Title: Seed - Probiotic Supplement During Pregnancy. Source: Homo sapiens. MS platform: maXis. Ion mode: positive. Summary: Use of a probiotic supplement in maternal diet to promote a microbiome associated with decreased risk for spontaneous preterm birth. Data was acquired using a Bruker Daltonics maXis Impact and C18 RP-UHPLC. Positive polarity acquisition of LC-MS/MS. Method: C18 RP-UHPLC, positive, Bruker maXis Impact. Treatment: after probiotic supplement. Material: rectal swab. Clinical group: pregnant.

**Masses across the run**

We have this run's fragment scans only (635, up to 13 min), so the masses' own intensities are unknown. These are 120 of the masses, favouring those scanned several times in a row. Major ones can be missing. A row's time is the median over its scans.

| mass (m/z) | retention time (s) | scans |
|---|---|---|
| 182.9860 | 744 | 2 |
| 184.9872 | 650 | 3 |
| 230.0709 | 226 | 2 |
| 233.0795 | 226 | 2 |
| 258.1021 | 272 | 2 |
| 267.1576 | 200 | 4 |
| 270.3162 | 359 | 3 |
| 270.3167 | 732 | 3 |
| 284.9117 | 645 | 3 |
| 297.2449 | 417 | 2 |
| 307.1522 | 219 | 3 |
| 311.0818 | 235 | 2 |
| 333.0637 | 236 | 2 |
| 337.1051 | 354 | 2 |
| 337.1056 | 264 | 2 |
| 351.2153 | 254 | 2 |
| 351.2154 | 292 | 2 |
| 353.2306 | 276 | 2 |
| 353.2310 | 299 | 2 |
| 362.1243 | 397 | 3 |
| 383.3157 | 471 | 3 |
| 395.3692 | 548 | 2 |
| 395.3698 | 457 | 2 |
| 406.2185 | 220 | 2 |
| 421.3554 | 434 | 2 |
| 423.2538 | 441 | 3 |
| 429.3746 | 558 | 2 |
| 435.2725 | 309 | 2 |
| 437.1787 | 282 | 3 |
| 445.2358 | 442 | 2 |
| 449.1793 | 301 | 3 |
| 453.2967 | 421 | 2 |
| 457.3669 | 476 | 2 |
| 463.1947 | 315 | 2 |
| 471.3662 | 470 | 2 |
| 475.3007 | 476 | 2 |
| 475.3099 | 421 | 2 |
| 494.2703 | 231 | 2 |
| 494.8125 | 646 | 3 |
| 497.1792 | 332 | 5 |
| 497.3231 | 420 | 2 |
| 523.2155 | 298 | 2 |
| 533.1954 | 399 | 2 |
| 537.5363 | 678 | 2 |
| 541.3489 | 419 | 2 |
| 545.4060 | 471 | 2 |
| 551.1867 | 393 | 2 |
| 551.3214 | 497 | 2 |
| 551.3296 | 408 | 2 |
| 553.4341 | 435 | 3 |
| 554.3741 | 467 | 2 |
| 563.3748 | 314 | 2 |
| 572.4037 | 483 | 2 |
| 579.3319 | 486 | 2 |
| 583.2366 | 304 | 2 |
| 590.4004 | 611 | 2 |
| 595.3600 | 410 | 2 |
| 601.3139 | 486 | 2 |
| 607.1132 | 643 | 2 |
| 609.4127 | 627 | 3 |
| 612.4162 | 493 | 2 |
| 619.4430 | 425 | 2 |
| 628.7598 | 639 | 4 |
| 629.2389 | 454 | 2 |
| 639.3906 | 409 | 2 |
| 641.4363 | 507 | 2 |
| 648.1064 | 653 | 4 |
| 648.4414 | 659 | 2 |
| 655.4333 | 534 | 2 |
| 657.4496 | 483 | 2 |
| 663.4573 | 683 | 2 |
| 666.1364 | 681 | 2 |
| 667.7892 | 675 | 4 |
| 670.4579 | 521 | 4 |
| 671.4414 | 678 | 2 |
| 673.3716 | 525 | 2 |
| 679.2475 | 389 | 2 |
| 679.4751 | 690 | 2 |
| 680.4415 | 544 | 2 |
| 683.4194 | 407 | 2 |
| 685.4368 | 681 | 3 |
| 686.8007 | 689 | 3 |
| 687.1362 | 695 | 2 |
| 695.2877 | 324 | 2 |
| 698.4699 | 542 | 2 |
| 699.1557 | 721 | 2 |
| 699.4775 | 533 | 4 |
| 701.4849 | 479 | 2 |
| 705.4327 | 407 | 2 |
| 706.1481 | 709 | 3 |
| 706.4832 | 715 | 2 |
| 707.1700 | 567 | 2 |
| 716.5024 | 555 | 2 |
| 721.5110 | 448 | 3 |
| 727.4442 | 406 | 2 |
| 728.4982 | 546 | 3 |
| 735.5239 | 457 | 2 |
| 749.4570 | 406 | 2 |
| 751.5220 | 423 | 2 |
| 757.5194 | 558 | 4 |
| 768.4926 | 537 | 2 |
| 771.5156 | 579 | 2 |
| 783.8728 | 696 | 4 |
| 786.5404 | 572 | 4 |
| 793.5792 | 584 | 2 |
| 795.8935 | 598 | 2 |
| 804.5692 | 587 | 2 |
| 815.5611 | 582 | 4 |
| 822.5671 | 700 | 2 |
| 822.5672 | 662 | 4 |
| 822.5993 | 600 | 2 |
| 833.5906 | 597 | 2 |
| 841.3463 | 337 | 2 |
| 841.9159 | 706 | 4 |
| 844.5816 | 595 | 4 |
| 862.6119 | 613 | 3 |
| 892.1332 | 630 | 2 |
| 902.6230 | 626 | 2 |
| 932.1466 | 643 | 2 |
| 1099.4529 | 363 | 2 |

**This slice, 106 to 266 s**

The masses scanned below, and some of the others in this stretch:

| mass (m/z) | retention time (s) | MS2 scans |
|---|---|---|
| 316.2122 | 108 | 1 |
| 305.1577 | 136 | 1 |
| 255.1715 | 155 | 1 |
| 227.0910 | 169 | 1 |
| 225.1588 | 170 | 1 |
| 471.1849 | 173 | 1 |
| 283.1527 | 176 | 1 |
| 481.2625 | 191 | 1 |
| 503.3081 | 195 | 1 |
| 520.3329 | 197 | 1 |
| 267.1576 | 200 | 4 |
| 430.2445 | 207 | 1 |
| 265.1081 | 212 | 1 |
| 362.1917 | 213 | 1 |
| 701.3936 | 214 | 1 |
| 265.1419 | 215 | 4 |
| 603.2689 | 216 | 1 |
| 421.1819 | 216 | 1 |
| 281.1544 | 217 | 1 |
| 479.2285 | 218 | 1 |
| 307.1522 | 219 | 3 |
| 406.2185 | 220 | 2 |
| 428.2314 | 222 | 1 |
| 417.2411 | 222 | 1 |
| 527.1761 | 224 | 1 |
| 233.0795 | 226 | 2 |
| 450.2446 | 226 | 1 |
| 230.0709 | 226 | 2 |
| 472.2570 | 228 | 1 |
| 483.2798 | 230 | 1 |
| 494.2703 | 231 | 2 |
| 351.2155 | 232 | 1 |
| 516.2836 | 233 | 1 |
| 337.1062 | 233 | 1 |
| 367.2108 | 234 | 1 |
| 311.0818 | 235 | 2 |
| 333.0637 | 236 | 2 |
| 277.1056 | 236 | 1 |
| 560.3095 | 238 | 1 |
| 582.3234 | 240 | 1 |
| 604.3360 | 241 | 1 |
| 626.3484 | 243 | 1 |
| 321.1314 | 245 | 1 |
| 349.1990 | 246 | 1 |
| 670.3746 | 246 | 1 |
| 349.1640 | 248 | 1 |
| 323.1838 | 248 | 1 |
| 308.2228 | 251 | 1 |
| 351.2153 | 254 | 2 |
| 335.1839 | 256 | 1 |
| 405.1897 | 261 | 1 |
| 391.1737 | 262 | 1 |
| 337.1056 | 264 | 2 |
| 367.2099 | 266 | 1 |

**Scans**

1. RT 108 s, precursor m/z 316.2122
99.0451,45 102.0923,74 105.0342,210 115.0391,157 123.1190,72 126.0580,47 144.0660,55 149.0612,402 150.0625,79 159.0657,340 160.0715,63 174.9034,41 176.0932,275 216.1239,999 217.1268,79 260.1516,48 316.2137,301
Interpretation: [M+H]+ of C16H29NO5; a weak lead is COC(=O)CCC(=O)OCCN1C(C)(C)CC(O)CC1(C)C or something close to it. Estimated probability 0.52.
Assigned peaks: m/z 99.0451 C5H7O2+; m/z 102.0923 C5H12NO+; m/z 105.0342 C7H5O+; m/z 115.0391 C5H7O3+; m/z 144.0660 C6H10NO3+; m/z 149.0612 C9H9O2+; m/z 159.0657 C7H11O4+; m/z 176.0932 C7H14NO4+; m/z 216.1239 C10H18NO4+; m/z 260.1516 C12H22NO5+; m/z 316.2137 precursor
Structure candidates for C16H29NO5 [M+H]+, most likely first: COC(=O)CCC(=O)OCCN1C(C)(C)CC(O)CC1(C)C 41%; C=C(CC(=O)OC)OOCCN1C(C)(C)CC(O)CC1(C)C 7%; COC(=O)CCC(=O)OCCN1C(C)(C)CCC(O)C1(C)C 5%; something else 47%

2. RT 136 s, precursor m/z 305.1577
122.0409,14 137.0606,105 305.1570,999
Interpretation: Likely Hexaethylene glycol, OCCOCCOCCOCCOCCOCCO (C12H26O7, [M+Na]+). This ion alone may not settle the call. Estimated probability 0.78.
Assigned peaks: m/z 137.0606 C8H9O2+; m/z 305.1570 precursor

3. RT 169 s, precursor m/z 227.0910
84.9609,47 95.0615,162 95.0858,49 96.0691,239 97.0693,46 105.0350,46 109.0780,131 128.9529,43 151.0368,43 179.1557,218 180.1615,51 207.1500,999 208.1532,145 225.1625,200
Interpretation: Ion formula probably C11H15O5+. A better scan would help confirm this. Much of the strong signal is not assigned to this ion.

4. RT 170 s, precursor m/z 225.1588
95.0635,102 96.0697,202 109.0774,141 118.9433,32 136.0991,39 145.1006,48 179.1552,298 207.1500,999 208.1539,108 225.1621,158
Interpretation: [M+H]+ of C12H20N2O2; best candidate, uncertain: 8-(1-methylimidazol-2-yl)octanoic acid, Cn1ccnc1CCCCCCCC(=O)O. Estimated probability 0.50. Class: Fatty Acyls.
Assigned peaks: m/z 109.0774 C6H9N2+; m/z 145.1006 C11H13+; m/z 179.1552 C11H19N2+; m/z 207.1500 C12H19N2O+; m/z 225.1621 precursor
Structure candidates for C12H20N2O2 [M+H]+, most likely first: 8-(1-methylimidazol-2-yl)octanoic acid, Cn1ccnc1CCCCCCCC(=O)O 50%; something else 50%

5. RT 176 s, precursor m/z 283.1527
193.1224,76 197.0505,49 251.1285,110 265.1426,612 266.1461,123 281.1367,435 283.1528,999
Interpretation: Ion formula probably C13H24NaO5+. Estimated probability 0.71.
Assigned peaks: m/z 251.1285 C12H20NaO4+; m/z 265.1426 C13H22NaO4+; m/z 283.1528 precursor

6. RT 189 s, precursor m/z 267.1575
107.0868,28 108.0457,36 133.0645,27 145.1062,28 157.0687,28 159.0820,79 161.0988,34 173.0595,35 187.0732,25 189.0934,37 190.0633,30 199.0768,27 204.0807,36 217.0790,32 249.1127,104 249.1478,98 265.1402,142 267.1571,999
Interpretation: Ion formula probably C15H23O4+. A better scan would help confirm this.

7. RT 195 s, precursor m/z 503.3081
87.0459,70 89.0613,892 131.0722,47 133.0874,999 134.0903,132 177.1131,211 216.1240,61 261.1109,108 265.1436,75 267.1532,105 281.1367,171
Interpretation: Putatively undecaethylene glycol (C22H46O12, [M+H]+): OCCOCCOCCOCCOCCOCCOCCOCCOCCOCCOCCO.
Assigned peaks: m/z 87.0459 C4H7O2+; m/z 89.0613 C4H9O2+ (*CCOCCO); m/z 131.0722 C6H11O3+; m/z 133.0874 C6H13O3+ (*CCOCCOCCO); m/z 177.1131 C8H17O4+ (*CCOCCOCCOCCO)

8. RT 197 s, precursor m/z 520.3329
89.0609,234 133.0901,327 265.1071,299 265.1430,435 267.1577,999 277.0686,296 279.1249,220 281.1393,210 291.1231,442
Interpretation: Comes out with scan 7, and the two masses fit one molecule, C22H46O12, as [M+H]+ there and [M+NH4]+ here. That would make the ion C22H50NO12+.
Assigned peaks: m/z 89.0609 C4H9O2+; m/z 265.1071 C14H17O5+; m/z 265.1430 C15H21O4+; m/z 267.1577 C15H23O4+; m/z 279.1249 C15H19O5+; m/z 281.1393 C15H21O5+

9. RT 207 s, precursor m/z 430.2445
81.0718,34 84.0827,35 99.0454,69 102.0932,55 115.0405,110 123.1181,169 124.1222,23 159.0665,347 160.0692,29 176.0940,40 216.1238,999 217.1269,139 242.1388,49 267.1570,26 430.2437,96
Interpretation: Likely COC(=O)CCC(=O)OCCN1C(C)(C)CC(OC(=O)CCC(=O)OC)CC1(C)C (C21H35NO8, [M+H]+). Estimated probability 0.78.
Assigned peaks: m/z 99.0454 C5H7O2+; m/z 102.0932 C5H12NO+; m/z 115.0405 C5H7O3+ (*C(=O)CCC(=O)OC); m/z 123.1181 C9H15+; m/z 159.0665 C7H11O4+ (*CCOC(=O)CCC(=O)OC); m/z 176.0940 C7H14NO4+; m/z 216.1238 C10H18NO4+; m/z 242.1388 C12H20NO4+; m/z 430.2437 precursor
Structure candidates for C21H35NO8 [M+H]+, most likely first: COC(=O)CCC(=O)OCCN1C(C)(C)CC(OC(=O)CCC(=O)OC)CC1(C)C 78%; something else 22%

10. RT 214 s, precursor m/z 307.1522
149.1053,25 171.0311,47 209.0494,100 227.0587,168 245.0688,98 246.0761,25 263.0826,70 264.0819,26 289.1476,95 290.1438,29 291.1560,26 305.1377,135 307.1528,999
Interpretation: Ion formula probably C15H24NaO5+. A better scan would help confirm this.

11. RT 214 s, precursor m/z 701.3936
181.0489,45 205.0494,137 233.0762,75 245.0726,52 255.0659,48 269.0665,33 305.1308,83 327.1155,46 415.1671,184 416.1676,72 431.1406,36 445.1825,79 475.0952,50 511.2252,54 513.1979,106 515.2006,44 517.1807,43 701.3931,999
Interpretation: Ion formula probably C30H62NaO16+. This ion alone may not settle the call.

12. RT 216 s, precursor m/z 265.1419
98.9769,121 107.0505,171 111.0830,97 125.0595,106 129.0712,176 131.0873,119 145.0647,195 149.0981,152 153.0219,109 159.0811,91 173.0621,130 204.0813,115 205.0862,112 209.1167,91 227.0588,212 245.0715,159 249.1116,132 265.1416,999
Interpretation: Ion formula probably C15H21O4+. A better scan would help confirm this.

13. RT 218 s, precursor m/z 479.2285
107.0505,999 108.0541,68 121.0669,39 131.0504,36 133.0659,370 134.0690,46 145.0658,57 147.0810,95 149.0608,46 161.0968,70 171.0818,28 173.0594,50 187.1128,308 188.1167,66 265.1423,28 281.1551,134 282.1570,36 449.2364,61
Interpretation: [M+H]+ of C25H34O9; a weak lead is OCC1OC(OC(CCc2ccc(O)cc2)CC(O)CCc2ccc(O)cc2)C(O)C(O)C1O or something close to it. Estimated probability 0.59.
Assigned peaks: m/z 107.0505 C7H7O+; m/z 133.0659 C9H9O+; m/z 145.0658 C10H9O+; m/z 147.0810 C10H11O+; m/z 149.0608 C9H9O2+; m/z 161.0968 C11H13O+; m/z 173.0594 C11H9O2+; m/z 187.1128 C13H15O+; m/z 281.1551 C19H21O2+

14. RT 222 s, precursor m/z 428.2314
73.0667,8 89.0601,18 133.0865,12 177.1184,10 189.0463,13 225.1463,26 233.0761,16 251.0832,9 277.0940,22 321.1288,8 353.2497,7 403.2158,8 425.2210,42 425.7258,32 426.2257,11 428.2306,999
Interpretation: By mass alone: 89.0601 C4H9O2+, 73.0667 C4H9O+.

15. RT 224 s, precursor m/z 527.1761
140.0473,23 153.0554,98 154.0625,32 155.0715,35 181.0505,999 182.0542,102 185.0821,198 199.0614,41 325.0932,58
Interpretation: [M+H]+ of C24H30O13; a weak lead is COc1cc(C(=O)OCC2OC(Oc3cc(OC)c(OC)c(OC)c3)C(O)C(O)C2O)cc(OC)c1O or something close to it. Estimated probability 0.53.
Assigned peaks: m/z 153.0554 C8H9O3+; m/z 181.0505 C9H9O4+; m/z 185.0821 C9H13O4+; m/z 199.0614 C9H11O5+; m/z 325.0932 C15H17O8+
Structure candidates for C24H30O13 [M+H]+, most likely first: COc1cc(C(=O)OCC2OC(Oc3cc(OC)c(OC)c(OC)c3)C(O)C(O)C2O)cc(OC)c1O 12%; COc1cc(OC)c(OC2OC(COC(=O)c3cc(OC)c(O)c(OC)c3)C(O)C(O)C2O)c(OC)c1 (in silico) 4%; something else 84%

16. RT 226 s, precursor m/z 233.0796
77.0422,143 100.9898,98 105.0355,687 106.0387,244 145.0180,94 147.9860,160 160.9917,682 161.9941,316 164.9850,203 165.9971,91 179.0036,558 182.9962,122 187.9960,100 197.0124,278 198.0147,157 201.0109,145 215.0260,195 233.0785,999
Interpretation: Likely 2-(2-Hydroxyethoxy)ethyl benzoate, O=C(OCCOCCO)c1ccccc1 (C11H14O4, [M+Na]+). Much of the strong signal is not assigned to this ion.

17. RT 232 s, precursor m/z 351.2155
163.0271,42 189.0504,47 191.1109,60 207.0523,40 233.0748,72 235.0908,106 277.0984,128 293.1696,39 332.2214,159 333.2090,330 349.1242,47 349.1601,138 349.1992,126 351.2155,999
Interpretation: Ion formula probably C18H32NaO5+. A better scan would help confirm this.

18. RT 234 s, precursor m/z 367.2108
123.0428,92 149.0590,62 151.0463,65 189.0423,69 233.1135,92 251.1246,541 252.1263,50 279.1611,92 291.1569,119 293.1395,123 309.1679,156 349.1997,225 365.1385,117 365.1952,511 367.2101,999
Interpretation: Ion formula probably C18H32NaO6+. Estimated probability 0.51.
Assigned peaks: m/z 233.1135 C12H18NaO3+; m/z 251.1246 C12H20NaO4+; m/z 279.1611 C16H23O4+; m/z 293.1395 C14H22NaO5+; m/z 349.1997 C18H30NaO5+; m/z 367.2101 precursor

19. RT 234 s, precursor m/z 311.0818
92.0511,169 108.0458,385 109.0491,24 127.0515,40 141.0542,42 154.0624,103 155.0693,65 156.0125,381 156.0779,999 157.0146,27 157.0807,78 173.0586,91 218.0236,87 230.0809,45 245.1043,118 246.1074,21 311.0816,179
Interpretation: Likely Sulfadimethoxine, COc1cc(NS(=O)(=O)c2ccc(N)cc2)nc(OC)n1 (C12H14N4O4S, [M+H]+). Estimated probability 0.79. Class: Benzene and substituted derivatives.
Assigned peaks: m/z 108.0458 C6H6NO+; m/z 127.0515 C5H7N2O2+; m/z 141.0542 C7H9O3+; m/z 154.0624 C6H8N3O2+ (*Nc1cc(OC)nc(OC)n1); m/z 156.0125 C6H6NO2S+ (*S(=O)(=O)c1ccc(N)cc1); m/z 156.0779 C6H10N3O2+ (*Nc1cc(OC)nc(OC)n1); m/z 218.0236 C6H8N3O4S+ (*S(=O)(=O)Nc1cc(OC)nc(OC)n1); m/z 245.1043 C12H13N4O2+; m/z 311.0816 precursor
Structure candidates for C12H14N4O4S [M+H]+, most likely first: Sulfadimethoxine, COc1cc(NS(=O)(=O)c2ccc(N)cc2)nc(OC)n1 79%; sulphamoprine, COc1cc(OC)nc(NS(=O)(=O)c2ccc(N)cc2)n1 9%; Sulfadoxine, COc1ncnc(NS(=O)(=O)c2ccc(N)cc2)c1OC 5%; something else 7%

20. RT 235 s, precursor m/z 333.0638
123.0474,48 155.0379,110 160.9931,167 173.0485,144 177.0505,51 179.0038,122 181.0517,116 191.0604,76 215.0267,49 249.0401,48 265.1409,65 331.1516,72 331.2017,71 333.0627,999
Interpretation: Elutes with scan 19, and the two masses fit one molecule, C12H14N4O4S, as [M+H]+ there and [M+Na]+ here. [M+Na]+ of C12H14N4O4S; best candidate, uncertain: Sulfadimethoxine, COc1cc(NS(=O)(=O)c2ccc(N)cc2)nc(OC)n1. Estimated probability 0.57. Class: Benzene and substituted derivatives. This ion alone may not settle the call.
Assigned peaks: m/z 123.0474 C4H11O2S+; m/z 333.0627 precursor

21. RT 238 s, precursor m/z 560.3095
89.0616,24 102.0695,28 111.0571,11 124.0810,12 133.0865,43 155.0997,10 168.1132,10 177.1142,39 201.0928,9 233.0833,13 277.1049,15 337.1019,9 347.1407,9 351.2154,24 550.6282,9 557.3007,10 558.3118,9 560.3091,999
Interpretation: Ion formula probably C27H46NO11+. A better scan would help confirm this. Estimated probability 0.77.
Assigned peaks: m/z 89.0616 C4H9O2+; m/z 133.0865 C6H13O3+; m/z 177.1142 C8H17O4+; m/z 201.0928 C13H13O2+; m/z 351.2154 C20H31O5+; m/z 560.3091 precursor

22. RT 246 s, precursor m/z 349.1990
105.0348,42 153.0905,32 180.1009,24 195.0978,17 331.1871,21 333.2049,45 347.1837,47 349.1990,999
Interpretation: Ion formula probably C18H30NaO5+. This ion alone may not settle the call. Estimated probability 0.77.
Assigned peaks: m/z 105.0348 C7H5O+; m/z 195.0978 C9H16NaO3+; m/z 331.1871 C18H28NaO4+; m/z 349.1990 precursor

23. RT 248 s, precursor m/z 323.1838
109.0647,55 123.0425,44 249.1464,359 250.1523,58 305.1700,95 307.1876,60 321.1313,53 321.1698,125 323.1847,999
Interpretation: Ion formula probably C18H27O5+. A better scan would help confirm this. Estimated probability 0.77.
Assigned peaks: m/z 109.0647 C7H9O+; m/z 123.0425 C7H7O2+; m/z 249.1464 C15H21O3+; m/z 323.1847 precursor
Structure candidates for C18H26O5 [M+H]+, most likely first: 4-(2,3,4-triethoxyphenyl)hex-3-enoic acid, CCOc1ccc(C(=CCC(=O)O)CC)c(OCC)c1OCC 9%; ethyl 2-(4,5-dihydroxy-2-octanoylphenyl)acetate, CCCCCCCC(=O)c1cc(O)c(O)cc1CC(=O)OCC 5%; COC(=O)CCc1cc(OC)c(OC)c(OC)c1CC=C(C)C 3%; something else 83%

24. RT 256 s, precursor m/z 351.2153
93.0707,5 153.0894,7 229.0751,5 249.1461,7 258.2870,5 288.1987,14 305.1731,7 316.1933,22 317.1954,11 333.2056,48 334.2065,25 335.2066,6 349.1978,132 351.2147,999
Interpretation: Ion formula probably C18H32NaO5+.

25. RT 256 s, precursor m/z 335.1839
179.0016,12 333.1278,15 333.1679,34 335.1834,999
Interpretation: The ion is C17H28NaO5+. This ion alone may not settle the call.

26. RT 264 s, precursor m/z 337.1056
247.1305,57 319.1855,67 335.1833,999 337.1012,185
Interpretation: The ion is C18H18NaO5+. This ion alone may not settle the call. Much of the strong signal is not assigned to this ion.

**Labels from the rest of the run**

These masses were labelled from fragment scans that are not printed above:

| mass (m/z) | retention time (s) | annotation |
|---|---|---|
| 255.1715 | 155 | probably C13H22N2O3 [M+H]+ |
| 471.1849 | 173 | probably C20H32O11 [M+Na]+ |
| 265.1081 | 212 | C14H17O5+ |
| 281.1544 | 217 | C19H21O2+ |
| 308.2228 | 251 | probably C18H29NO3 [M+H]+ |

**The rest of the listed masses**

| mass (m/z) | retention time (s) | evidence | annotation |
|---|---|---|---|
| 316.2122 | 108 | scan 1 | tentatively COC(=O)CCC(=O)OCCN1C(C)(C)CC(O)CC1(C)C or an isomer, C16H29NO5 [M+H]+, usually a lab contaminant |
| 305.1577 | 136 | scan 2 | likely Hexaethylene glycol, C12H26O7 [M+Na]+, usually a lab contaminant |
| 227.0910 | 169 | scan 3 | tentatively C11H15O5+ (the spectrum may be mixed) |
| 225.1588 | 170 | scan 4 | tentatively 8-(1-methylimidazol-2-yl)octanoic acid, C12H20N2O2 [M+H]+ |
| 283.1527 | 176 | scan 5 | tentatively C13H24NaO5+ |
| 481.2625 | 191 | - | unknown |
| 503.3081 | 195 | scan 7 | putatively undecaethylene glycol, C22H46O12 [M+H]+, usually a lab contaminant |
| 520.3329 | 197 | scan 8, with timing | probably [M+NH4]+ of the molecule that gives 503.3081 (putatively undecaethylene glycol), usually a lab contaminant |
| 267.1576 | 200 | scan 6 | tentatively C15H23O4+ |
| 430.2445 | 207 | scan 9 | likely COC(=O)CCC(=O)OCCN1C(C)(C)CC(OC(=O)CCC(=O)OC)CC1(C)C, C21H35NO8 [M+H]+, usually a lab contaminant |
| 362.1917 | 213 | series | probably an ethoxylated polymer, one of a series 44.026 Da apart in neutral mass |
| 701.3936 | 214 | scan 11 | tentatively C30H62NaO16+ |
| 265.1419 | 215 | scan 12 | tentatively C15H21O4+ |
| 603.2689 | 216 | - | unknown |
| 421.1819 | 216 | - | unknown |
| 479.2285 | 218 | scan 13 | tentatively OCC1OC(OC(CCc2ccc(O)cc2)CC(O)CCc2ccc(O)cc2)C(O)C(O)C1O or an isomer, C25H34O9 [M+H]+ |
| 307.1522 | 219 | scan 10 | tentatively C15H24NaO5+ |
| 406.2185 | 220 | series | probably an ethoxylated polymer, one of a series 44.026 Da apart in neutral mass |
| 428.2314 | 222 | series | probably an ethoxylated polymer, one of a series 44.026 Da apart in neutral mass |
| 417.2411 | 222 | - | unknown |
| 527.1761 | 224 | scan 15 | tentatively COc1cc(C(=O)OCC2OC(Oc3cc(OC)c(OC)c(OC)c3)C(O)C(O)C2O)cc(OC)c1O or an isomer, C24H30O13 [M+H]+ |
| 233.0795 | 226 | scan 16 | likely 2-(2-Hydroxyethoxy)ethyl benzoate, C11H14O4 [M+Na]+ (the spectrum may be mixed), usually a lab contaminant |
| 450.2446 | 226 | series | probably an ethoxylated polymer, one of a series 44.026 Da apart in neutral mass |
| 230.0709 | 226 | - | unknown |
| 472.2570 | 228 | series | probably an ethoxylated polymer, one of a series 44.026 Da apart in neutral mass |
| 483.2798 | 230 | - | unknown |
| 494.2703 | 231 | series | probably an ethoxylated polymer, one of a series 44.026 Da apart in neutral mass |
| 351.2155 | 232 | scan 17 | tentatively C18H32NaO5+ |
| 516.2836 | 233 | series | probably an ethoxylated polymer, one of a series 44.026 Da apart in neutral mass |
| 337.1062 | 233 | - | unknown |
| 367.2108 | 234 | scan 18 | tentatively C18H32NaO6+ |
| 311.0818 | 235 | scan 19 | likely Sulfadimethoxine, C12H14N4O4S [M+H]+, often an added standard |
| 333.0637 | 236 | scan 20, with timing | probably [M+Na]+ of the molecule that gives 311.0818 (likely Sulfadimethoxine), often an added standard |
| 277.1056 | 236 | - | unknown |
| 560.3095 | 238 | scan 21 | tentatively C27H46NO11+, in a PEG-type series, so probably a contaminant |
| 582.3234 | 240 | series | probably an ethoxylated polymer, one of a series 44.026 Da apart in neutral mass |
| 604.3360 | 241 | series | probably an ethoxylated polymer, one of a series 44.026 Da apart in neutral mass |
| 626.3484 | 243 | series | probably an ethoxylated polymer, one of a series 44.026 Da apart in neutral mass |
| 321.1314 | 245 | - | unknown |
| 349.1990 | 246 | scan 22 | tentatively C18H30NaO5+ |
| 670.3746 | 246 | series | probably an ethoxylated polymer, one of a series 44.026 Da apart in neutral mass |
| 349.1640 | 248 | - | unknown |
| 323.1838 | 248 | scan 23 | tentatively C18H27O5+ |
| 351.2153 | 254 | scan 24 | tentatively C18H32NaO5+ |
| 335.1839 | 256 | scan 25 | probably C17H28NaO5+ |
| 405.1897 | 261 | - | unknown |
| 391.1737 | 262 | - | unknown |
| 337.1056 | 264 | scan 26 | probably C18H18NaO5+ (the spectrum may be mixed) |
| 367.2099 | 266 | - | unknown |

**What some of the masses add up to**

- At 195 s, 2 masses probably come from one molecule, putatively undecaethylene glycol (C22H46O12), usually a lab contaminant: 503.3081 [M+H]+ and 520.3329 [M+NH4]+.
- At 235 s, 2 masses probably come from one molecule, likely Sulfadimethoxine (C12H14N4O4S), often an added standard: 311.0818 [M+H]+ and 333.0637 [M+Na]+.